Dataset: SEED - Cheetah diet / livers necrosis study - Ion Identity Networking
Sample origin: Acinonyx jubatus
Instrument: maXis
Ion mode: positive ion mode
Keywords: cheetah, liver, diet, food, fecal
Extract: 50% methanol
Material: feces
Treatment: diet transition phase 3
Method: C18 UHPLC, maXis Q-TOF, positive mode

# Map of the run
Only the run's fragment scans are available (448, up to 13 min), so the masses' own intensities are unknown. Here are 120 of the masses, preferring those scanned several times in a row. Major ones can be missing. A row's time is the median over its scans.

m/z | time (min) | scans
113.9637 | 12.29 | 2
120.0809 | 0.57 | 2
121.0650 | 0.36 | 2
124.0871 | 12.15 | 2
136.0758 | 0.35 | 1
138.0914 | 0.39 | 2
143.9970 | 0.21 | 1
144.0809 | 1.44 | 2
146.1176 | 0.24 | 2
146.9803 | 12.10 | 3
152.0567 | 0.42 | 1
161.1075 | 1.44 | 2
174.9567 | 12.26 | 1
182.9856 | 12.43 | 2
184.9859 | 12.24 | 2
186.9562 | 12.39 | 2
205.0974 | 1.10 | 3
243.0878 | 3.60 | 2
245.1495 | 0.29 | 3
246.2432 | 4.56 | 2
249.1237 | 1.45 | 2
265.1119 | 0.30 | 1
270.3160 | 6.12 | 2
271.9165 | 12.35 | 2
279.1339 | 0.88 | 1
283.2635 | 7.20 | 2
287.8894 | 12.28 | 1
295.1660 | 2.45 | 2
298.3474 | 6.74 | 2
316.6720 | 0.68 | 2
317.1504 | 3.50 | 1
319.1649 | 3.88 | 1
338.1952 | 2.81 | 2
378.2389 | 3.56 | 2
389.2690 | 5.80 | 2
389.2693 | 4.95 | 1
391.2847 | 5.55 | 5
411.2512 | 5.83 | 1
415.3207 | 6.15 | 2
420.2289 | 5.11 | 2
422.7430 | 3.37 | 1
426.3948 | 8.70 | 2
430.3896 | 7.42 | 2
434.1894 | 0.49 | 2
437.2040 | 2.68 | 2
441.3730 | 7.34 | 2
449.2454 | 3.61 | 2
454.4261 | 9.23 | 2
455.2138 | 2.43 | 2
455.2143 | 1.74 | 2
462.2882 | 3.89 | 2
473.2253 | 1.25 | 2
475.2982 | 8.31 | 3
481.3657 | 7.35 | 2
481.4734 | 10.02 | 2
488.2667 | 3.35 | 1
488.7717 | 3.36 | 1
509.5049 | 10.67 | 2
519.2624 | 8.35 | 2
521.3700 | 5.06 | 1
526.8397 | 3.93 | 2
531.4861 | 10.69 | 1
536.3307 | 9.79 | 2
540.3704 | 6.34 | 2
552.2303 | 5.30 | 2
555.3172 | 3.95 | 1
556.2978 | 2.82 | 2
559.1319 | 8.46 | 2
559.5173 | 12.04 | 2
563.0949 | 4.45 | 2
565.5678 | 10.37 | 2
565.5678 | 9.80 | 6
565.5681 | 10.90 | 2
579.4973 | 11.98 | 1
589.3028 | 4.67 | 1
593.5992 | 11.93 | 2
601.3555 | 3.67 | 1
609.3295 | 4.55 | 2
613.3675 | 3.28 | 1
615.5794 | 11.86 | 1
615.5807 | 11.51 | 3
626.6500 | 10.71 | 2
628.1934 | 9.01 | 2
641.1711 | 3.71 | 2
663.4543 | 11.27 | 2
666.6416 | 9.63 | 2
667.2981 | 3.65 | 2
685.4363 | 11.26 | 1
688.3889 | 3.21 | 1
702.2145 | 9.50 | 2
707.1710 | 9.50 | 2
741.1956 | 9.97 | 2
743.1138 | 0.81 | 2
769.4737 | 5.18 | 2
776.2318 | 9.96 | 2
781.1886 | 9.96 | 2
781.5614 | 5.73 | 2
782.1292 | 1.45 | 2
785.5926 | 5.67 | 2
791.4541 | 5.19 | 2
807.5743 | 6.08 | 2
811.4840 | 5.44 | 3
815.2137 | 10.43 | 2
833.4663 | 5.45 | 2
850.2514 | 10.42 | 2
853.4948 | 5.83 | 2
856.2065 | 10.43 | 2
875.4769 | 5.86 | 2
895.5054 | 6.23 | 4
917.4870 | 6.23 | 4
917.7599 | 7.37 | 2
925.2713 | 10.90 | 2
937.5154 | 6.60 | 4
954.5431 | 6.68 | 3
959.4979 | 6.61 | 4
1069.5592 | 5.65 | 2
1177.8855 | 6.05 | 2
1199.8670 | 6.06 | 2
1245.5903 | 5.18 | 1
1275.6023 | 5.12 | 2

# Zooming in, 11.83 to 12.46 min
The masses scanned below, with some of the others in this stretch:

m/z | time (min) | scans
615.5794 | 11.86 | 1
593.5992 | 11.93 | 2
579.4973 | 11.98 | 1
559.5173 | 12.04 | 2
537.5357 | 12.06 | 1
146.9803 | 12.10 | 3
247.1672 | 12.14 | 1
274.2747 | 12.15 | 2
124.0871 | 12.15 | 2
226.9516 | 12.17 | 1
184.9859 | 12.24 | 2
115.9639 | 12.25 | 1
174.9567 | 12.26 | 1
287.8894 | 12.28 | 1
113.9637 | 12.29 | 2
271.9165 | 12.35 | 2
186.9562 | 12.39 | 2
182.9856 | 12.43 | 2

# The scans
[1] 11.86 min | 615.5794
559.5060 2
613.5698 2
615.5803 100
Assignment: Likely inorganic or metal-containing ion. A better scan would help confirm this. (p = 0.78)

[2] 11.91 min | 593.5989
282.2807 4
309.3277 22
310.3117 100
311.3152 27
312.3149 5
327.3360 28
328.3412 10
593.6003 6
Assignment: [M+H]+ of C38H76N2O2; probably CCCCCCCCCCCCCCCCCC(=O)NCCNC(=O)CCCCCCCCCCCCCCCCC or a near isomer. (p = 0.75). Class: Fatty Acyls.
Annotated peaks:
  309.3277 C20H41N2+
  310.3117 C20H40NO+
  593.6003 C38H77N2O2+ (precursor)

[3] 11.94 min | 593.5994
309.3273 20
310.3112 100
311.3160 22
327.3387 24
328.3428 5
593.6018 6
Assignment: [M+H]+ of C38H76N2O2; probably CCCCCCCCCCCCCCCCCC(=O)NCCNC(=O)CCCCCCCCCCCCCCCCC or a near isomer. (p = 0.75).
Annotated peaks:
  309.3273 C20H41N2+
  310.3112 C20H40NO+
  593.6018 C38H77N2O2+ (precursor)

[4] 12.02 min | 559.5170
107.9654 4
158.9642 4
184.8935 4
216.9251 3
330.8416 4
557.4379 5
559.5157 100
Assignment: Likely inorganic or metal-containing ion. (p = 0.80)

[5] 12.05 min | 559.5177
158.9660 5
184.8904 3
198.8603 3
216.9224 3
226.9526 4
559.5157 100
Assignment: Likely inorganic or metal-containing ion. (p = 0.65)

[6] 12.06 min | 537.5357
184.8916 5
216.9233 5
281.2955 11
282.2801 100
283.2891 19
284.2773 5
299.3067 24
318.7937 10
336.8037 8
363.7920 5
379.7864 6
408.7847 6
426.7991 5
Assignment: Tentatively N-[2-(hexadecanoylamino)ethyl]hexadecanamide, CCCCCCCCCCCCCCCC(=O)NCCNC(=O)CCCCCCCCCCCCCCC or a related isomer (C34H68N2O2, [M+H]+). (p = 0.68). Class: Fatty Acyls. A better scan would help confirm this.
Annotated peaks:
  281.2955 C18H37N2+
  282.2801 C18H36NO+
  299.3067 C18H39N2O+

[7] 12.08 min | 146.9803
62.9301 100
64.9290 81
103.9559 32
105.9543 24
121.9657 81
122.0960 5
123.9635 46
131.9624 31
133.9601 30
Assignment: Likely inorganic or metal-containing ion. (p = 0.80)

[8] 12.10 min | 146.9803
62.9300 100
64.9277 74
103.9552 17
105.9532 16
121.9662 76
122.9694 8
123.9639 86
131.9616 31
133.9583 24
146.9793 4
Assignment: Likely inorganic or metal-containing ion. (p = 0.80)

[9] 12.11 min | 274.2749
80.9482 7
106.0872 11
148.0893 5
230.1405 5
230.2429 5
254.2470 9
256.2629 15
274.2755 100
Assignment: Composition C16H36NO2+; not identified further. A better scan would help confirm this.

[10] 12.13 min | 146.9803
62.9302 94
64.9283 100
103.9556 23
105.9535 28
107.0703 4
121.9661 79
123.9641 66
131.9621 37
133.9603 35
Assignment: Likely inorganic or metal-containing ion. (p = 0.80)

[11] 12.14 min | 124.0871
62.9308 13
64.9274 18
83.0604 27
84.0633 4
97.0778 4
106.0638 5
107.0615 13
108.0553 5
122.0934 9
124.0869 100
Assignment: Composition C6H10N3+; not identified further. A better scan would help confirm this.

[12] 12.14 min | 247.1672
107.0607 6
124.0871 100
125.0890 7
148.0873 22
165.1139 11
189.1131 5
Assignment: Ion formula probably C12H19N6+. (p = 0.74).
Annotated peaks:
  107.0607 C6H7N2+
  124.0871 C6H10N3+
  148.0873 C8H10N3+ (C4H9N3 lost)
  165.1139 C8H13N4+ (C4H6N2 lost)
  189.1131 C10H13N4+ (C2H6N2 lost)

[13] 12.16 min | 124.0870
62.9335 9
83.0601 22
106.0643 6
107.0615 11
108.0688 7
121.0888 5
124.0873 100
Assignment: Composition C6H10N3+; not identified further. (p = 0.98). Class: Diazines. A better scan would help confirm this.
Annotated peaks:
  83.0601 C4H7N2+ (C2H3N lost)
  107.0615 C6H7N2+ (NH3 lost)
  108.0688 C6H8N2+•
  124.0873 C6H10N3+ (precursor)

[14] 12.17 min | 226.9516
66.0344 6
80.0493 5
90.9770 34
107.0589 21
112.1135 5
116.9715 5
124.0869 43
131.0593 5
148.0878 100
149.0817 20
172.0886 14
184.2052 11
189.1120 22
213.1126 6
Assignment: Likely salt cluster ion. A better scan would help confirm this. (p = 0.78)

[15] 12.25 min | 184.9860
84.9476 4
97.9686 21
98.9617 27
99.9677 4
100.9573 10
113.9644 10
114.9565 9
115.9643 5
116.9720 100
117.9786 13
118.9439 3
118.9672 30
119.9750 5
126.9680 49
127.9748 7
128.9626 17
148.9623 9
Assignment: Likely inorganic or metal-containing ion. (p = 0.80)

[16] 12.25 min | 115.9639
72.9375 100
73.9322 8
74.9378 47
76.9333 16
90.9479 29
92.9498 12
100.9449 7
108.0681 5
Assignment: Likely inorganic or metal-containing ion. (p = 0.80)

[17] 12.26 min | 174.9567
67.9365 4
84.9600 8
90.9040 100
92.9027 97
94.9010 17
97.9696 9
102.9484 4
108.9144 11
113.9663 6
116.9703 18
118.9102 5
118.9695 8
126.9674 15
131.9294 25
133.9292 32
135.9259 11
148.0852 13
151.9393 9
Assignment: Likely inorganic or metal-containing ion. (p = 0.80)

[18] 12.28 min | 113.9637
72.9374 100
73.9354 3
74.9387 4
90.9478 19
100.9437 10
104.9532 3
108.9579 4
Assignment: Likely inorganic or metal-containing ion. (p = 0.80)

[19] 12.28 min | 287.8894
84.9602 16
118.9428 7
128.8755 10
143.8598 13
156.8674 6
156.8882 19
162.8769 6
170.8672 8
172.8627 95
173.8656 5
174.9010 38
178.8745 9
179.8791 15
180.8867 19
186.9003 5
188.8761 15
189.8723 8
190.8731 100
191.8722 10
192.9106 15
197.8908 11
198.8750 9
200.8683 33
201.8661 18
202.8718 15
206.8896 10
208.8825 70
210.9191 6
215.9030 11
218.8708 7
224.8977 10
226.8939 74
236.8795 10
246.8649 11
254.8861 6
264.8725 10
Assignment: Likely inorganic or metal-containing ion. (p = 0.80)

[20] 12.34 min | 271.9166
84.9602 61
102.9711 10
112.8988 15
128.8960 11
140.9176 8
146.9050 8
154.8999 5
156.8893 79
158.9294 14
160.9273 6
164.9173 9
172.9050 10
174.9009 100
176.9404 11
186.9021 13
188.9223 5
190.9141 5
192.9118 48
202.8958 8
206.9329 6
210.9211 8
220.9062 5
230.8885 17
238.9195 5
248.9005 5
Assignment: Likely inorganic or metal-containing ion. (p = 0.80)

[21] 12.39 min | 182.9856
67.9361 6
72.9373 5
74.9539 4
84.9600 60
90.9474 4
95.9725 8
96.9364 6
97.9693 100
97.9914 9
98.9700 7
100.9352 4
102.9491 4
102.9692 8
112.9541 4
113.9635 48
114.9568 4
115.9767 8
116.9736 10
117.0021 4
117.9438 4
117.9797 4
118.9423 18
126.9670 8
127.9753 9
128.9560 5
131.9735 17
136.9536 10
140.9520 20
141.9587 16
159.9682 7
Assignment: Likely inorganic or metal-containing ion. (p = 0.80)

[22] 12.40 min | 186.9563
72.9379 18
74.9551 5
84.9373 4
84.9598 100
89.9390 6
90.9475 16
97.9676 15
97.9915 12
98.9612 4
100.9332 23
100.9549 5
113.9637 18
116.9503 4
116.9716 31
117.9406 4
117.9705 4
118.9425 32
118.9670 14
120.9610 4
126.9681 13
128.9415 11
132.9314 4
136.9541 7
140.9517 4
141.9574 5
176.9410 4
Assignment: Likely inorganic or metal-containing ion. (p = 0.80)

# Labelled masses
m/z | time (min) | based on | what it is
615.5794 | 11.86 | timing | probably [M+Na]+ of the molecule that gives 593.5992 (C38H76N2O2), usually a lab contaminant
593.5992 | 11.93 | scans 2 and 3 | likely CCCCCCCCCCCCCCCCCC(=O)NCCNC(=O)CCCCCCCCCCCCCCCCC or an isomer, C38H76N2O2 [M+H]+, usually a lab contaminant
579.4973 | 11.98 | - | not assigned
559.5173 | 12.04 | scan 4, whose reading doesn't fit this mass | not assigned
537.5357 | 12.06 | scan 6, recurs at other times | tentatively N-[2-(hexadecanoylamino)ethyl]hexadecanamide or an isomer, C34H68N2O2 [M+H]+, usually a lab contaminant (perhaps background, or a peak's tail)
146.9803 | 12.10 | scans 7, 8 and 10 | probably an inorganic or metal-containing ion
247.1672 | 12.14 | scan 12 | tentatively C12H19N6+
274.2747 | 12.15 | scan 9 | probably C16H36NO2+
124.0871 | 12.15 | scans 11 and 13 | probably C6H10N3+
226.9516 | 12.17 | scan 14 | probably a salt cluster ion
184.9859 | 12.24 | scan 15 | probably an inorganic or metal-containing ion
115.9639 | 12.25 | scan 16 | probably an inorganic or metal-containing ion
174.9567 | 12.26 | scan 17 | probably an inorganic or metal-containing ion
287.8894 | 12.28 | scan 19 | probably an inorganic or metal-containing ion
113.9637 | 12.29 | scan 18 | probably an inorganic or metal-containing ion
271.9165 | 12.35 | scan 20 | probably an inorganic or metal-containing ion
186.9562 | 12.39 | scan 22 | probably an inorganic or metal-containing ion
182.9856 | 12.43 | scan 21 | probably an inorganic or metal-containing ion

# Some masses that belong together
- At 11.93 min, 2 masses probably come from one molecule, likely CCCCCCCCCCCCCCCCCC(=O)NCCNC(=O)CCCCCCCCCCCCCCCCC or an isomer (C38H76N2O2), usually a lab contaminant: 593.5992 [M+H]+ and 615.5794 [M+Na]+.